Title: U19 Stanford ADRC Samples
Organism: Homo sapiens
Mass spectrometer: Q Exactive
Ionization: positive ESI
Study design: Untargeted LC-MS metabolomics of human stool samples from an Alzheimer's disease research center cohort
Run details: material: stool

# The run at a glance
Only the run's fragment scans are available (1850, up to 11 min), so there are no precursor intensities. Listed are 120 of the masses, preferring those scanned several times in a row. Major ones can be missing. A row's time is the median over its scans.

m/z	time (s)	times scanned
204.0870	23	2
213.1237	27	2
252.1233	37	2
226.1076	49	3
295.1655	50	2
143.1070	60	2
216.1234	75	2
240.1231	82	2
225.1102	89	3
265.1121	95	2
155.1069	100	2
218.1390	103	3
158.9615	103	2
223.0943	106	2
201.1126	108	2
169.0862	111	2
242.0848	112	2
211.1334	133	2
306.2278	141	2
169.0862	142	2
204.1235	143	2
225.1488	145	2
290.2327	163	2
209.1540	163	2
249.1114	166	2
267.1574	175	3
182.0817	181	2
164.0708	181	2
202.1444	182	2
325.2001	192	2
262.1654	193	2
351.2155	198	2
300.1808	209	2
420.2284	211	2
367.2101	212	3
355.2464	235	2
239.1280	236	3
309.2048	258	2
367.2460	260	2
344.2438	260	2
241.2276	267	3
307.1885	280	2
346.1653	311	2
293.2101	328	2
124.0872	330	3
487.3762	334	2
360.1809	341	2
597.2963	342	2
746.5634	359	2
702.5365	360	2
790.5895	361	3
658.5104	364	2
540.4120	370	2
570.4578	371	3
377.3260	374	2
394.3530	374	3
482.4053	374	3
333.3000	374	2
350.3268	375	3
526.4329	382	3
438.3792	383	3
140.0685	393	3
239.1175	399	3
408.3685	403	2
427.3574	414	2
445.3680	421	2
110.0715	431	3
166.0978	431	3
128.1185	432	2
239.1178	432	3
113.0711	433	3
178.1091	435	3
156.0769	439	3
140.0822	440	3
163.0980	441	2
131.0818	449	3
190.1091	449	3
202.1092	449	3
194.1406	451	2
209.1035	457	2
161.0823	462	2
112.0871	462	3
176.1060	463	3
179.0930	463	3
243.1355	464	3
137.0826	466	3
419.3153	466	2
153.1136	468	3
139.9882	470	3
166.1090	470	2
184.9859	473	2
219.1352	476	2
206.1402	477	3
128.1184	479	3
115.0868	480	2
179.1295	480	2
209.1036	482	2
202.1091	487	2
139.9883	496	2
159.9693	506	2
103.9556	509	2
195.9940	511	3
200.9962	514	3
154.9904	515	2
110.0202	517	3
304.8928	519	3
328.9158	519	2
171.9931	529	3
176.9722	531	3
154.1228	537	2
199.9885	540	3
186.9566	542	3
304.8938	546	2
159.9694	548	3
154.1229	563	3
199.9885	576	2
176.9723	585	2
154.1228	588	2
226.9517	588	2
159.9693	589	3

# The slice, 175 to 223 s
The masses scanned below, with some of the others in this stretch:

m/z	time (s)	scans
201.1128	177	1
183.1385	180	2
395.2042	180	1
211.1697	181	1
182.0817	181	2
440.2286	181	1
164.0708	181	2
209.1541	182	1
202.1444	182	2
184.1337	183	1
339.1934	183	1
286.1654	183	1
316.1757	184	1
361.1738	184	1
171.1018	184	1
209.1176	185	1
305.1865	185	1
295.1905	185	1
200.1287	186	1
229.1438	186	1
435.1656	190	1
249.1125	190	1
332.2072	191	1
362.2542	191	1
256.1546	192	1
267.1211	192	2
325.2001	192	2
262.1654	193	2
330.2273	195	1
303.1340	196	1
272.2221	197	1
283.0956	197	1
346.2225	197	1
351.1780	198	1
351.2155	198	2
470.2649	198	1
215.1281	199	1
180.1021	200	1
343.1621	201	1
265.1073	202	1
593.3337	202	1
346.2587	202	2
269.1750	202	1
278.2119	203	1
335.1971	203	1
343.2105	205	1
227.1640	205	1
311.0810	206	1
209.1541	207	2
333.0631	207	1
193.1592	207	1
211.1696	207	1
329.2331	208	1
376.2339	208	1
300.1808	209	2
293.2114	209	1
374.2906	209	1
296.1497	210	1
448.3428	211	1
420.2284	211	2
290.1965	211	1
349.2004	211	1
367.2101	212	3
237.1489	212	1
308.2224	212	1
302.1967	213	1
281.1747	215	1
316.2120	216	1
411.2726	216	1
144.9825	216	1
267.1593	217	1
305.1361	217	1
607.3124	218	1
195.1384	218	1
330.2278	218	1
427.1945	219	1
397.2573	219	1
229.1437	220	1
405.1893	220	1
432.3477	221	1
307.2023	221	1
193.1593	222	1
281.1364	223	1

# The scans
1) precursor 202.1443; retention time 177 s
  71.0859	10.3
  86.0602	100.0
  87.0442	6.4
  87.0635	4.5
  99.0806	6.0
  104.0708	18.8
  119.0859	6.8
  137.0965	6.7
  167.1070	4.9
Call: Tentatively GABA-C6:0, CCCCCC(=O)NCCCC(=O)O or a related isomer (C10H19NO3, [M+H]+). The candidate was generated in silico. Estimated probability 0.63. Likely class: Carboxylic acids and derivatives.
Annotated peaks: m/z 71.0859 C5H11+; m/z 86.0602 C4H8NO+; m/z 87.0442 C4H7O2+; m/z 99.0806 C6H11O+; m/z 104.0708 C4H10NO2+ loss of C6H10O; m/z 119.0859 C9H11+; m/z 137.0965 C9H13O+; m/z 167.1070 C10H15O2+ loss of H2O + NH3

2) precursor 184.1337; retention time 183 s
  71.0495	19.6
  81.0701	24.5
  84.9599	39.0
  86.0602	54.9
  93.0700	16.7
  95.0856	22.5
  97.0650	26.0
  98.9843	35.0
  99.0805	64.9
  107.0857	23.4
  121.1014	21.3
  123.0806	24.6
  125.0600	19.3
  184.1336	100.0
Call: Appears at about the same time as scan 1, and together they fit one molecule, C10H19NO3, as [M+H]+ there and [M+H-H2O]+ here. That would make the ion C10H18NO2+.
Annotated peaks: m/z 71.0495 C4H7O+; m/z 81.0701 C6H9+; m/z 93.0700 C7H9+ loss of C3H9NO2; m/z 95.0856 C7H11+ loss of C3H7NO2; m/z 97.0650 C6H9O+ loss of C4H9NO; m/z 99.0805 C6H11O+ loss of C4H7NO; m/z 107.0857 C8H11+ loss of C2H7NO2; m/z 121.1014 C9H13+ loss of CH5NO2; m/z 123.0806 C8H11O+ loss of C2H7NO; m/z 125.0600 C7H9O2+ loss of C3H9N; m/z 184.1336 precursor

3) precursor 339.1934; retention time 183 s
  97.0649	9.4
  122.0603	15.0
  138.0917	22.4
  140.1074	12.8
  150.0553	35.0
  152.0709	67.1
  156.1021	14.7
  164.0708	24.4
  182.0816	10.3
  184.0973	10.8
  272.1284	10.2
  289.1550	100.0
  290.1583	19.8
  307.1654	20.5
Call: Ion formula probably C20H28NaO3+. The call may need more than this one scan. Much of the strong signal is not assigned to this ion.

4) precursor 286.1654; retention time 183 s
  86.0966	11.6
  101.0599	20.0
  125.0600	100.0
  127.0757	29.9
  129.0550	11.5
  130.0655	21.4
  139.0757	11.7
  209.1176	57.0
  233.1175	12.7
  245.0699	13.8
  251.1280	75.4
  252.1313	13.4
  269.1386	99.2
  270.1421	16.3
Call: The ion is C14H24NO5+. Estimated probability 1.00.
Annotated peaks: m/z 101.0599 C5H9O2+; m/z 125.0600 C7H9O2+; m/z 127.0757 C7H11O2+; m/z 129.0550 C6H9O3+; m/z 139.0757 C8H11O2+; m/z 209.1176 C12H17O3+ loss of C2H7NO2; m/z 233.1175 C14H17O3+ loss of 2 H2O + NH3; m/z 251.1280 C14H19O4+ loss of H2O + NH3; m/z 269.1386 C14H21O5+ loss of NH3

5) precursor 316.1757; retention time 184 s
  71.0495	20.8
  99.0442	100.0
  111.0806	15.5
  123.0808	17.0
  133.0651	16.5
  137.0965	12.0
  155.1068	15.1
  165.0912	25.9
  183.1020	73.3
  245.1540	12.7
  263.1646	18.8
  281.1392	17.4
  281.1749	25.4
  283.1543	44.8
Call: C15H26NO6+; most likely C15H22O6 as [M+NH4]+. No structure assigned. Estimated probability 0.98.
Annotated peaks: m/z 71.0495 C4H7O+; m/z 99.0442 C5H7O2+; m/z 111.0806 C7H11O+; m/z 123.0808 C8H11O+; m/z 133.0651 C9H9O+; m/z 137.0965 C9H13O+; m/z 155.1068 C9H15O2+; m/z 165.0912 C10H13O2+; m/z 183.1020 C10H15O3+; m/z 281.1392 C15H21O5+ loss of H2O + NH3

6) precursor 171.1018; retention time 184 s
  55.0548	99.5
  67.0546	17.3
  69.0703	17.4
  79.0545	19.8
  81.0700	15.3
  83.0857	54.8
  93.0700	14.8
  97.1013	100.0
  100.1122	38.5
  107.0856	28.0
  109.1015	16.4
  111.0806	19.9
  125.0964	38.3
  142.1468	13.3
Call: C9H15O3+; most likely C9H14O3 as [M+H]+. No structure assigned. Estimated probability 0.76.
Annotated peaks: m/z 55.0548 C4H7+; m/z 67.0546 C5H7+; m/z 69.0703 C5H9+; m/z 79.0545 C6H7+ loss of C3H8O3; m/z 81.0700 C6H9+ loss of C3H6O3; m/z 83.0857 C6H11+ loss of C3H4O3; m/z 93.0700 C7H9+ loss of C2H6O3; m/z 97.1013 C7H13+ loss of C2H2O3; m/z 107.0856 C8H11+ loss of CH2O2 + H2O; m/z 109.1015 C8H13+ loss of CH2O3; m/z 111.0806 C7H11O+ loss of C2H4O2; m/z 125.0964 C8H13O+ loss of CH2O2

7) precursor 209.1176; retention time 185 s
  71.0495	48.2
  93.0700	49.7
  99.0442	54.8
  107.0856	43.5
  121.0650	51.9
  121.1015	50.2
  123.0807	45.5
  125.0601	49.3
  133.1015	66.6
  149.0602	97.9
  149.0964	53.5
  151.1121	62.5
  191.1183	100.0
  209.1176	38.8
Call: C12H17O3+; most likely C12H16O3 as [M+H]+. No structure assigned. Estimated probability 0.72.
Annotated peaks: m/z 71.0495 C4H7O+; m/z 93.0700 C7H9+; m/z 99.0442 C5H7O2+; m/z 107.0856 C8H11+; m/z 121.0650 C8H9O+ loss of C4H8O2; m/z 121.1015 C9H13+ loss of C3H4O3; m/z 123.0807 C8H11O+ loss of C4H6O2; m/z 125.0601 C7H9O2+ loss of C5H8O; m/z 133.1015 C10H13+ loss of C2H4O3; m/z 149.0602 C9H9O2+ loss of C3H8O; m/z 149.0964 C10H13O+ loss of C2H4O2; m/z 151.1121 C10H15O+ loss of C2H2O2; m/z 209.1176 precursor

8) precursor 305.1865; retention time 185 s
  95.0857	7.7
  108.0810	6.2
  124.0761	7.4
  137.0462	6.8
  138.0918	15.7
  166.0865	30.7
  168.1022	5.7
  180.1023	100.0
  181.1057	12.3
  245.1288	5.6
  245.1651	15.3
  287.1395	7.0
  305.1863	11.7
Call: The ion is C17H25N2O3+. Estimated probability 0.98.
Annotated peaks: m/z 95.0857 C7H11+; m/z 108.0810 C7H10N+; m/z 124.0761 C7H10NO+; m/z 138.0918 C8H12NO+; m/z 166.0865 C9H12NO2+; m/z 168.1022 C9H14NO2+; m/z 180.1023 C10H14NO2+; m/z 245.1288 C14H17N2O2+ loss of C3H8O; m/z 245.1651 C15H21N2O+ loss of C2H4O2; m/z 305.1863 precursor

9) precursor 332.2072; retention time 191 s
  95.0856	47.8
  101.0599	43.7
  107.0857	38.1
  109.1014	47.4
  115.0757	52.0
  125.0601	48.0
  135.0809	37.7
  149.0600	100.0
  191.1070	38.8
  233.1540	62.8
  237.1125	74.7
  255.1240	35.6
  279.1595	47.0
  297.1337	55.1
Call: Ion formula probably C16H30NO6+. Estimated probability 0.62.
Annotated peaks: m/z 95.0856 C7H11+; m/z 101.0599 C5H9O2+; m/z 107.0857 C8H11+; m/z 109.1014 C8H13+; m/z 115.0757 C6H11O2+; m/z 125.0601 C7H9O2+; m/z 135.0809 C9H11O+; m/z 149.0600 C9H9O2+; m/z 233.1540 C15H21O2+; m/z 237.1125 C13H17O4+; m/z 255.1240 C13H19O5+; m/z 279.1595 C16H23O4+ loss of 2 H2O + NH3

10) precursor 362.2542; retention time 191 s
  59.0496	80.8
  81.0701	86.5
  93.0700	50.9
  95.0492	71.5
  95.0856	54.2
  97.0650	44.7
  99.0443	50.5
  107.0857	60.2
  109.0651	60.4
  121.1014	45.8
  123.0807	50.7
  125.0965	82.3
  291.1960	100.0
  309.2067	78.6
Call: Tentatively delta14-9-PhytoF, CCC(O)C=CC(O)C1CC(O)C(CCCCCCCC(=O)O)O1 or a related isomer (C18H32O6, [M+NH4]+). Estimated probability 0.56.
Annotated peaks: m/z 59.0496 C3H7O+; m/z 81.0701 C6H9+; m/z 93.0700 C7H9+; m/z 95.0492 C6H7O+; m/z 95.0856 C7H11+; m/z 97.0650 C6H9O+; m/z 99.0443 C5H7O2+; m/z 107.0857 C8H11+; m/z 109.0651 C7H9O+; m/z 121.1014 C9H13+; m/z 123.0807 C8H11O+; m/z 125.0965 C8H13O+; m/z 291.1960 C18H27O3+; m/z 309.2067 C18H29O4+ loss of 2 H2O + NH3
Candidates for C18H32O6 [M+NH4]+, with the chance of each: 7% delta14-9-PhytoF, CCC(O)C=CC(O)C1CC(O)C(CCCCCCCC(=O)O)O1; 4% FA 18:2+4O, CCC(O)C1CC(O)C(C=CC(O)CCCCCCCC(=O)O)O1; 3% delta10-13-PhytoF, CCC1OC(C(O)C=CC(O)CCCCCCCC(=O)O)CC1O; 86% not listed

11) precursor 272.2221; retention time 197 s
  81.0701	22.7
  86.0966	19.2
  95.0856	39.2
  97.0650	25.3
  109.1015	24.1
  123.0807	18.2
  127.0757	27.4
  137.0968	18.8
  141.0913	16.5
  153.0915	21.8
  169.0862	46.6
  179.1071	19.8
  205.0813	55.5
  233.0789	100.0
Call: Ion formula probably C15H30NO3+. A better scan would help confirm this. Estimated probability 0.78.
Annotated peaks: m/z 81.0701 C6H9+; m/z 95.0856 C7H11+; m/z 97.0650 C6H9O+; m/z 109.1015 C8H13+; m/z 123.0807 C8H11O+; m/z 127.0757 C7H11O2+; m/z 137.0968 C9H13O+; m/z 141.0913 C8H13O2+

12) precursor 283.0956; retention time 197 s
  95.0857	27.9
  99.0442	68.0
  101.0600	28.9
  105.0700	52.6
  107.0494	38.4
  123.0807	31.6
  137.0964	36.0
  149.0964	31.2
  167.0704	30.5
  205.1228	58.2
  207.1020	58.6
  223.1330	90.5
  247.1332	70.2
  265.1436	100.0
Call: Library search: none. No confident formula. Small ions: 149.0964 C10H13O+, 137.0964 C9H13O+, 123.0807 C8H11O+, 107.0494 C7H7O+, 105.0700 C8H9+, 101.0600 C5H9O2+, 99.0442 C5H7O2+, 95.0857 C7H11+.

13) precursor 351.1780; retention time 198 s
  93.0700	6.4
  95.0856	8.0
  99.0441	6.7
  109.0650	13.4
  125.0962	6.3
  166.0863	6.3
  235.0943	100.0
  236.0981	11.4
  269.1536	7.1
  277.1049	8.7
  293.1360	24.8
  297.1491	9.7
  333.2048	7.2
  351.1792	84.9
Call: C17H28NaO6+; most likely C17H28O6 as [M+Na]+. No structure assigned. Estimated probability 0.84.
Annotated peaks: m/z 93.0700 C7H9+; m/z 95.0856 C7H11+; m/z 99.0441 C5H7O2+; m/z 109.0650 C7H9O+; m/z 125.0962 C8H13O+; m/z 235.0943 C11H16NaO4+; m/z 277.1049 C13H18NaO5+ loss of C4H10O; m/z 293.1360 C14H22NaO5+ loss of C3H6O; m/z 351.1792 precursor

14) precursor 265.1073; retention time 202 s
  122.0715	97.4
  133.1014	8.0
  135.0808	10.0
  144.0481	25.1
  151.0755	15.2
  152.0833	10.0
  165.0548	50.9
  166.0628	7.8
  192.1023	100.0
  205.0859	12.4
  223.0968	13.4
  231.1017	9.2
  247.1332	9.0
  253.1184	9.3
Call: The ion is C14H17O5+. A better scan would help confirm this.

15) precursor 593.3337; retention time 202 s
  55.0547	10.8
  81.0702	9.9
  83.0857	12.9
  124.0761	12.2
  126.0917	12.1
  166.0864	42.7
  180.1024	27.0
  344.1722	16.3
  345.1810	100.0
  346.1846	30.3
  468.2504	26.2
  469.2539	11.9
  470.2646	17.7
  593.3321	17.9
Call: [M+H]+ of C33H44N4O6; best candidate, uncertain: Urobilinogen, CCC1=C(C)C(Cc2[nH]c(Cc3[nH]c(CC4NC(=O)C(C)=C4CC)c(C)c3CCC(=O)O)c(CCC(=O)O)c2C)NC1=O. Estimated probability 0.52. Likely class: Tetrapyrroles and derivatives.
Annotated peaks: m/z 55.0547 C4H7+; m/z 81.0702 C6H9+; m/z 83.0857 C6H11+; m/z 124.0761 C7H10NO+; m/z 126.0917 C7H12NO+; m/z 166.0864 C9H12NO2+; m/z 180.1024 C10H14NO2+; m/z 345.1810 C19H25N2O4+; m/z 468.2504 C26H34N3O5+; m/z 470.2646 C26H36N3O5+; m/z 593.3321 precursor
Candidates for C33H44N4O6 [M+H]+, with the chance of each: 52% Urobilinogen, CCC1=C(C)C(Cc2[nH]c(Cc3[nH]c(CC4NC(=O)C(C)=C4CC)c(C)c3CCC(=O)O)c(CCC(=O)O)c2C)NC1=O; 48% not listed

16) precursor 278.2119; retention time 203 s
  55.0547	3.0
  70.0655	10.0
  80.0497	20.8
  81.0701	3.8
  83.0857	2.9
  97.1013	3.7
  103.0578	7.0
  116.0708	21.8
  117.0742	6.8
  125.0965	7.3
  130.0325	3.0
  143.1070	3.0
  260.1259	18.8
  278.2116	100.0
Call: Ion formula probably C17H28NO2+. Estimated probability 0.84.
Annotated peaks: m/z 55.0547 C4H7+; m/z 70.0655 C4H8N+; m/z 80.0497 C5H6N+; m/z 81.0701 C6H9+; m/z 83.0857 C6H11+; m/z 97.1013 C7H13+; m/z 116.0708 C5H10NO2+; m/z 125.0965 C8H13O+; m/z 143.1070 C8H15O2+; m/z 278.2116 precursor

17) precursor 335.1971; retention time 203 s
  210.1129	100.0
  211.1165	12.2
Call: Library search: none. Ranked ion formulas (unconfirmed): C18H27N2O4+ 0.26.

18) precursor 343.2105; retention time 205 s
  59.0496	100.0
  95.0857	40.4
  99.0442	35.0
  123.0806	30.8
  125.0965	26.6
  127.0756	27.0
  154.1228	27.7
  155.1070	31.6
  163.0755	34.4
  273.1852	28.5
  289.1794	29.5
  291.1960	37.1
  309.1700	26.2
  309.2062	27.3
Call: Ion formula probably C18H31O6+. Estimated probability 0.78.
Annotated peaks: m/z 59.0496 C3H7O+; m/z 95.0857 C7H11+; m/z 99.0442 C5H7O2+; m/z 123.0806 C8H11O+; m/z 125.0965 C8H13O+; m/z 127.0756 C7H11O2+; m/z 155.1070 C9H15O2+; m/z 163.0755 C10H11O2+; m/z 289.1794 C18H25O3+ loss of 3 H2O; m/z 309.1700 C17H25O5+

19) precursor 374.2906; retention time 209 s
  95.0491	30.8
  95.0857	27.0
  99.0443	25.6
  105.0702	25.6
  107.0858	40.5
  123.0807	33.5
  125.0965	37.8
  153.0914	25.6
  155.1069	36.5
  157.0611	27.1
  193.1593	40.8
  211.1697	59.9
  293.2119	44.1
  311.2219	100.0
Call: C20H40NO5+; most likely C20H36O5 as [M+NH4]+. No structure assigned. Estimated probability 0.85.
Annotated peaks: m/z 95.0491 C6H7O+; m/z 95.0857 C7H11+; m/z 99.0443 C5H7O2+; m/z 105.0702 C8H9+; m/z 107.0858 C8H11+; m/z 123.0807 C8H11O+; m/z 125.0965 C8H13O+; m/z 153.0914 C9H13O2+; m/z 155.1069 C9H15O2+; m/z 193.1593 C13H21O+; m/z 211.1697 C13H23O2+; m/z 293.2119 C18H29O3+; m/z 311.2219 C18H31O4+

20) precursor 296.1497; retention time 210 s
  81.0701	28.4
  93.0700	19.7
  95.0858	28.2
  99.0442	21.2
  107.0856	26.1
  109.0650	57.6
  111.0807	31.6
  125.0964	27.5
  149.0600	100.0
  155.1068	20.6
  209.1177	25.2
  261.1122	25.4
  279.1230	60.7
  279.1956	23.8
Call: C15H22NO5+; most likely C15H18O5 as [M+NH4]+. No structure assigned. A better scan would help confirm this. Estimated probability 0.81.
Annotated peaks: m/z 81.0701 C6H9+; m/z 93.0700 C7H9+; m/z 95.0858 C7H11+; m/z 99.0442 C5H7O2+; m/z 107.0856 C8H11+; m/z 109.0650 C7H9O+; m/z 111.0807 C7H11O+; m/z 125.0964 C8H13O+; m/z 149.0600 C9H9O2+; m/z 155.1068 C9H15O2+; m/z 209.1177 C12H17O3+ loss of C3H5NO2; m/z 261.1122 C15H17O4+ loss of H2O + NH3; m/z 279.1230 C15H19O5+ loss of NH3
Candidates for C15H18O5 [M+NH4]+, with the chance of each: 10% CC(CC(=O)CC(C)c1ccc(C(=O)O)cc1)C(=O)O (in silico); 90% not listed

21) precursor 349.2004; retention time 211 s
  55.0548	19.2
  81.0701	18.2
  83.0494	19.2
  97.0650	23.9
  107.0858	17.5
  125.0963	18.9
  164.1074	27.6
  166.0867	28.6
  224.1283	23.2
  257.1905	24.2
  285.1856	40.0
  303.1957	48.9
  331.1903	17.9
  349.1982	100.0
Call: Ion formula probably C18H30NaO5+. The call may need more than this one scan. Estimated probability 0.66.
Annotated peaks: m/z 55.0548 C4H7+; m/z 81.0701 C6H9+; m/z 83.0494 C5H7O+; m/z 97.0650 C6H9O+; m/z 107.0858 C8H11+; m/z 125.0963 C8H13O+; m/z 257.1905 C18H25O+; m/z 349.1982 precursor

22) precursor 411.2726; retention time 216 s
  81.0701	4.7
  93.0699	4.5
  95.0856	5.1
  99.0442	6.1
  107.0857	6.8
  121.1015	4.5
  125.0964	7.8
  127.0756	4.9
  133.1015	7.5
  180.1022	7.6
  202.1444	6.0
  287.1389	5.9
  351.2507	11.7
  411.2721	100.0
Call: C21H40NaO6+; most likely C21H40O6 as [M+Na]+. No structure assigned. A better scan would help confirm this. Estimated probability 0.78.
Annotated peaks: m/z 81.0701 C6H9+; m/z 93.0699 C7H9+; m/z 95.0856 C7H11+; m/z 99.0442 C5H7O2+; m/z 107.0857 C8H11+; m/z 121.1015 C9H13+; m/z 125.0964 C8H13O+; m/z 127.0756 C7H11O2+; m/z 133.1015 C10H13+; m/z 351.2507 C19H36NaO4+ loss of C2H4O2; m/z 411.2721 precursor

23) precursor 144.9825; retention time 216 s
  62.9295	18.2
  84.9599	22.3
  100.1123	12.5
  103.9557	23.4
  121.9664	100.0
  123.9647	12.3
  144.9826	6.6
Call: Reads as inorganic or metal-containing ion. Estimated probability 0.80.

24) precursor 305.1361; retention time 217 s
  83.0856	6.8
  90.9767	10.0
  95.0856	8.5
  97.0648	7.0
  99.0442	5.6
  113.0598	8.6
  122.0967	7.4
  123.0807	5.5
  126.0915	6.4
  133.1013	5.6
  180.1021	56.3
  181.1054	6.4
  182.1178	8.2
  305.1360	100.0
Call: Ion formula probably C15H22NaO5+. This ion alone may not settle the call.

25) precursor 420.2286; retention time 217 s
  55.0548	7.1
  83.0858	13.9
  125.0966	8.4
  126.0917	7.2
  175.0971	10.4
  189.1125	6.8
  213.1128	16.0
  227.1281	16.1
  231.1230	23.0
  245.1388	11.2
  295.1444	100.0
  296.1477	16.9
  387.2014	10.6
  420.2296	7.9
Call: Ion formula probably C25H30N3O3+. A better scan would help confirm this. Estimated probability 0.69.
Annotated peaks: m/z 55.0548 C4H7+; m/z 83.0858 C6H11+; m/z 125.0966 C8H13O+; m/z 126.0917 C7H12NO+; m/z 295.1444 C18H19N2O2+; m/z 420.2296 precursor

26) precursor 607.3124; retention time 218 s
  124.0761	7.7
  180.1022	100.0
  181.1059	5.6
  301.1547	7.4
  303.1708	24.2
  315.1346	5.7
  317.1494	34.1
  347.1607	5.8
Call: C33H43N4O7+; most likely C33H42N4O7 as [M+H]+. No structure assigned. Estimated probability 0.85. Likely class: Tetrapyrroles and derivatives.
Annotated peaks: m/z 124.0761 C7H10NO+; m/z 180.1022 C10H14NO2+; m/z 301.1547 C17H21N2O3+; m/z 303.1708 C17H23N2O3+; m/z 315.1346 C17H19N2O4+; m/z 317.1494 C17H21N2O4+; m/z 347.1607 C18H23N2O5+

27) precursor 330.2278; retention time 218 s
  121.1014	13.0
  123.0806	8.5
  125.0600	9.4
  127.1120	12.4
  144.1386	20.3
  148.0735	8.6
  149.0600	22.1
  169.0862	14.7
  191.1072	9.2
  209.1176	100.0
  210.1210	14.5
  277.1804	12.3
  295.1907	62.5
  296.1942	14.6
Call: The ion is C17H32NO5+. Estimated probability 0.96.
Annotated peaks: m/z 121.1014 C9H13+; m/z 123.0806 C8H11O+; m/z 125.0600 C7H9O2+; m/z 127.1120 C8H15O+; m/z 149.0600 C9H9O2+; m/z 169.0862 C9H13O3+; m/z 277.1804 C17H25O3+ loss of 2 H2O + NH3; m/z 295.1907 C17H27O4+ loss of H2O + NH3

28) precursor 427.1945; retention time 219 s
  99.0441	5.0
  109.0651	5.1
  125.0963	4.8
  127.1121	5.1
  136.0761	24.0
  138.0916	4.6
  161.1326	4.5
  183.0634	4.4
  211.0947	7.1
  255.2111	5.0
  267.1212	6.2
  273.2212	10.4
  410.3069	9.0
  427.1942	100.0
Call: Ion formula probably C19H32NaO9+. A better scan would help confirm this. Estimated probability 0.70.
Annotated peaks: m/z 99.0441 C5H7O2+; m/z 109.0651 C7H9O+; m/z 125.0963 C8H13O+; m/z 127.1121 C8H15O+; m/z 161.1326 C12H17+; m/z 183.0634 C7H12NaO4+; m/z 211.0947 C9H16NaO4+; m/z 267.1212 C12H20NaO5+; m/z 427.1942 precursor

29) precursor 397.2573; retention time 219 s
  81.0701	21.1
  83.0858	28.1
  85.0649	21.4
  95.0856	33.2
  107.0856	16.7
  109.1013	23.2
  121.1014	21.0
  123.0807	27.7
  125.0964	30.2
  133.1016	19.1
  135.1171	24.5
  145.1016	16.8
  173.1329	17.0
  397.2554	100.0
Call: Ion formula probably C20H38NaO6+. This ion alone may not settle the call. Estimated probability 0.55.
Annotated peaks: m/z 81.0701 C6H9+; m/z 83.0858 C6H11+; m/z 85.0649 C5H9O+; m/z 95.0856 C7H11+; m/z 107.0856 C8H11+; m/z 109.1013 C8H13+; m/z 121.1014 C9H13+; m/z 123.0807 C8H11O+; m/z 125.0964 C8H13O+; m/z 133.1016 C10H13+; m/z 135.1171 C10H15+; m/z 145.1016 C11H13+; m/z 173.1329 C13H17+; m/z 397.2554 precursor

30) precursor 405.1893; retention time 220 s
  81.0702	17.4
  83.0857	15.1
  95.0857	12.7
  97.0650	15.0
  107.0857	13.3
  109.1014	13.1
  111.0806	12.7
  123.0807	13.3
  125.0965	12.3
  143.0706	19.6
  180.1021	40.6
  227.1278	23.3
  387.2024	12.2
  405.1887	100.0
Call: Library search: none. No confident formula. Small ions: 143.0706 C7H11O3+, 125.0965 C8H13O+, 123.0807 C8H11O+, 111.0806 C7H11O+, 109.1014 C8H13+, 107.0857 C8H11+, 97.0650 C6H9O+, 95.0857 C7H11+, 83.0857 C6H11+, 81.0702 C6H9+.

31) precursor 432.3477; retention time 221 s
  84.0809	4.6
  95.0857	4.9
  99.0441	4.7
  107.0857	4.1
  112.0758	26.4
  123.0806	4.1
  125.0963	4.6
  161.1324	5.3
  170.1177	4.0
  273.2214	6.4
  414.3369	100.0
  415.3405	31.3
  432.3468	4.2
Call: Tentatively CC1CNC2C(C)C3C(CC4C5CCC6CC(O)CCC6(C)C5CCC43C)OC2(O)C1 or a related isomer (C27H45NO3, [M+H]+). Estimated probability 0.51. Likely class: Steroids and steroid derivatives.
Annotated peaks: m/z 84.0809 C5H10N+; m/z 95.0857 C7H11+; m/z 99.0441 C5H7O2+; m/z 107.0857 C8H11+; m/z 112.0758 C6H10NO+; m/z 123.0806 C8H11O+; m/z 125.0963 C8H13O+; m/z 161.1324 C12H17+; m/z 170.1177 C9H16NO2+; m/z 273.2214 C19H29O+; m/z 414.3369 C27H44NO2+ loss of H2O; m/z 432.3468 precursor
Candidates for C27H45NO3 [M+H]+, with the chance of each: 35% CC1CNC2C(C)C3C(CC4C5CCC6CC(O)CCC6(C)C5CCC43C)OC2(O)C1; 6% CC1CNC2(CC1O)OC1CC3C4CCC5CC(O)CCC5(C)C4CCC3(C)C1C2C; 3% Peimine, CC1CCC2N(C1)CC1C3CC4C(CC(O)C5CC(O)CCC54C)C3CCC1C2(C)O; 56% not listed

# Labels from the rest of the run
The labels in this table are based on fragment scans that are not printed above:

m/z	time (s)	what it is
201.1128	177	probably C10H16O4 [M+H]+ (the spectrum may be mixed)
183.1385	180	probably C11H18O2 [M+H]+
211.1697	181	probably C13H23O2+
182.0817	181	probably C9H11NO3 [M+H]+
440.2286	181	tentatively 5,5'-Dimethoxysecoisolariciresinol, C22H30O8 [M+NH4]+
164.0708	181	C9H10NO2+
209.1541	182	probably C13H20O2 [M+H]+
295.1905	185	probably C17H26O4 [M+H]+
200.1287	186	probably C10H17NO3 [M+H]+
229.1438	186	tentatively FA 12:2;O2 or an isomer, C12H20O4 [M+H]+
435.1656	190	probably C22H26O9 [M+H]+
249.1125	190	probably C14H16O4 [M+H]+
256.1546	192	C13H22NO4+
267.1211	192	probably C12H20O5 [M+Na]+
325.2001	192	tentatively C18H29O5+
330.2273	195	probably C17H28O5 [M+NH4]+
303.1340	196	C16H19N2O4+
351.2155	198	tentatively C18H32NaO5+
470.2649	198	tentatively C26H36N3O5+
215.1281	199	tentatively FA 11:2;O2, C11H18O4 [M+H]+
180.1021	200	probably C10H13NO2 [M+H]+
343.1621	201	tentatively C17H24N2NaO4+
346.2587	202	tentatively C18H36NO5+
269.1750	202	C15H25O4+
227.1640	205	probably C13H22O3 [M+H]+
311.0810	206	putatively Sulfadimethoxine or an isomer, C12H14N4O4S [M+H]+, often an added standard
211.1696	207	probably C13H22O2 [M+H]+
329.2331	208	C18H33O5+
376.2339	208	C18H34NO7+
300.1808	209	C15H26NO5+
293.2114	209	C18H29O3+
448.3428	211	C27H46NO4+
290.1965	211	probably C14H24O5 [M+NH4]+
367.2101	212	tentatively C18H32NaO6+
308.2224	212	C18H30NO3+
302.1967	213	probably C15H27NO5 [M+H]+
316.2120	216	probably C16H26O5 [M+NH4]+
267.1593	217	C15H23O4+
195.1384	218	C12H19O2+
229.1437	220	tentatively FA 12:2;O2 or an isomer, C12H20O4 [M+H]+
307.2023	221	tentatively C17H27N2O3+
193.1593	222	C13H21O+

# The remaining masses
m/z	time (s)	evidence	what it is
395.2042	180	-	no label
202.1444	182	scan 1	tentatively GABA-C6:0 or an isomer, C10H19NO3 [M+H]+
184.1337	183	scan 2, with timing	probably [M+H-H2O]+ of the molecule that gives 202.1444 (tentatively GABA-C6:0 or an isomer)
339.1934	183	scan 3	tentatively C20H28NaO3+ (the spectrum may be mixed)
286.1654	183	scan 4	C14H24NO5+
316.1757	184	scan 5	probably C15H22O6 [M+NH4]+
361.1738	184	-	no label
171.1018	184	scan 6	probably C9H14O3 [M+H]+
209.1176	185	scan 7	probably C12H16O3 [M+H]+
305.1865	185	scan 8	C17H25N2O3+
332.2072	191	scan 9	tentatively C16H30NO6+
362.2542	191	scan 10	tentatively delta14-9-PhytoF or an isomer, C18H32O6 [M+NH4]+
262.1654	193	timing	probably [M+NH4]+ of the molecule that gives 267.1211 (C12H20O5)
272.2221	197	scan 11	tentatively C15H30NO3+
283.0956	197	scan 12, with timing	probably [M+K]+ of the molecule that gives 267.1211 (C12H20O5)
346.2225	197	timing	probably [M+NH4]+ of the molecule that gives 351.1780 (C17H28O6)
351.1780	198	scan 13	probably C17H28O6 [M+Na]+
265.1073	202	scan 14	probably C14H17O5+
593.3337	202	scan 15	tentatively Urobilinogen, C33H44N4O6 [M+H]+
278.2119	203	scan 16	tentatively C17H28NO2+
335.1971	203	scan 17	no label
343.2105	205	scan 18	tentatively C18H31O6+
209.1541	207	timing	probably [M+H-H2O]+ of the molecule that gives 227.1640 (C13H22O3)
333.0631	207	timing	probably [M+Na]+ of the molecule that gives 311.0810 (putatively Sulfadimethoxine or an isomer), often an added standard
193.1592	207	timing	probably [M+H-H2O]+ of the molecule that gives 211.1696 (C13H22O2)
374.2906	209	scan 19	probably C20H36O5 [M+NH4]+
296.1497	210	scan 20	probably C15H18O5 [M+NH4]+
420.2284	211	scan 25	tentatively C25H30N3O3+
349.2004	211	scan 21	tentatively C18H30NaO5+
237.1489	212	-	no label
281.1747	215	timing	probably [M+H-H2O]+ of the molecule that gives 316.2120 (C16H26O5)
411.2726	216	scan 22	probably C21H40O6 [M+Na]+
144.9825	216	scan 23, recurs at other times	probably an inorganic or metal-containing ion (perhaps background, or a peak's tail)
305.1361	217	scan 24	tentatively C15H22NaO5+
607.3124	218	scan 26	probably C33H42N4O7 [M+H]+
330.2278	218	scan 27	C17H32NO5+
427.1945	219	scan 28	tentatively C19H32NaO9+
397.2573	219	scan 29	tentatively C20H38NaO6+
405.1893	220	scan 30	no label
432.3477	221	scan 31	tentatively CC1CNC2C(C)C3C(CC4C5CCC6CC(O)CCC6(C)C5CCC43C)OC2(O)C1 or an isomer, C27H45NO3 [M+H]+
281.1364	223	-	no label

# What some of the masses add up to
- At 182 s, 2 masses probably come from one molecule, tentatively GABA-C6:0 or an isomer (C10H19NO3): 202.1444 [M+H]+ and 184.1337 [M+H-H2O]+.
- At 192 s, 3 masses probably come from one molecule, C12H20O5: 267.1211 [M+Na]+, 262.1654 [M+NH4]+ and 283.0956 [M+K]+.
- At 198 s, 2 masses probably come from one molecule, C17H28O6: 351.1780 [M+Na]+ and 346.2225 [M+NH4]+.
- At 205 s, 2 masses probably come from one molecule, C13H22O3: 227.1640 [M+H]+ and 209.1541 [M+H-H2O]+.
- At 206 s, 2 masses probably come from one molecule, putatively Sulfadimethoxine or an isomer (C12H14N4O4S), often an added standard: 311.0810 [M+H]+ and 333.0631 [M+Na]+.
- At 207 s, 2 masses probably come from one molecule, C13H22O2: 211.1696 [M+H]+ and 193.1592 [M+H-H2O]+.
- At 216 s, 2 masses probably come from one molecule, C16H26O5: 316.2120 [M+NH4]+ and 281.1747 [M+H-H2O]+.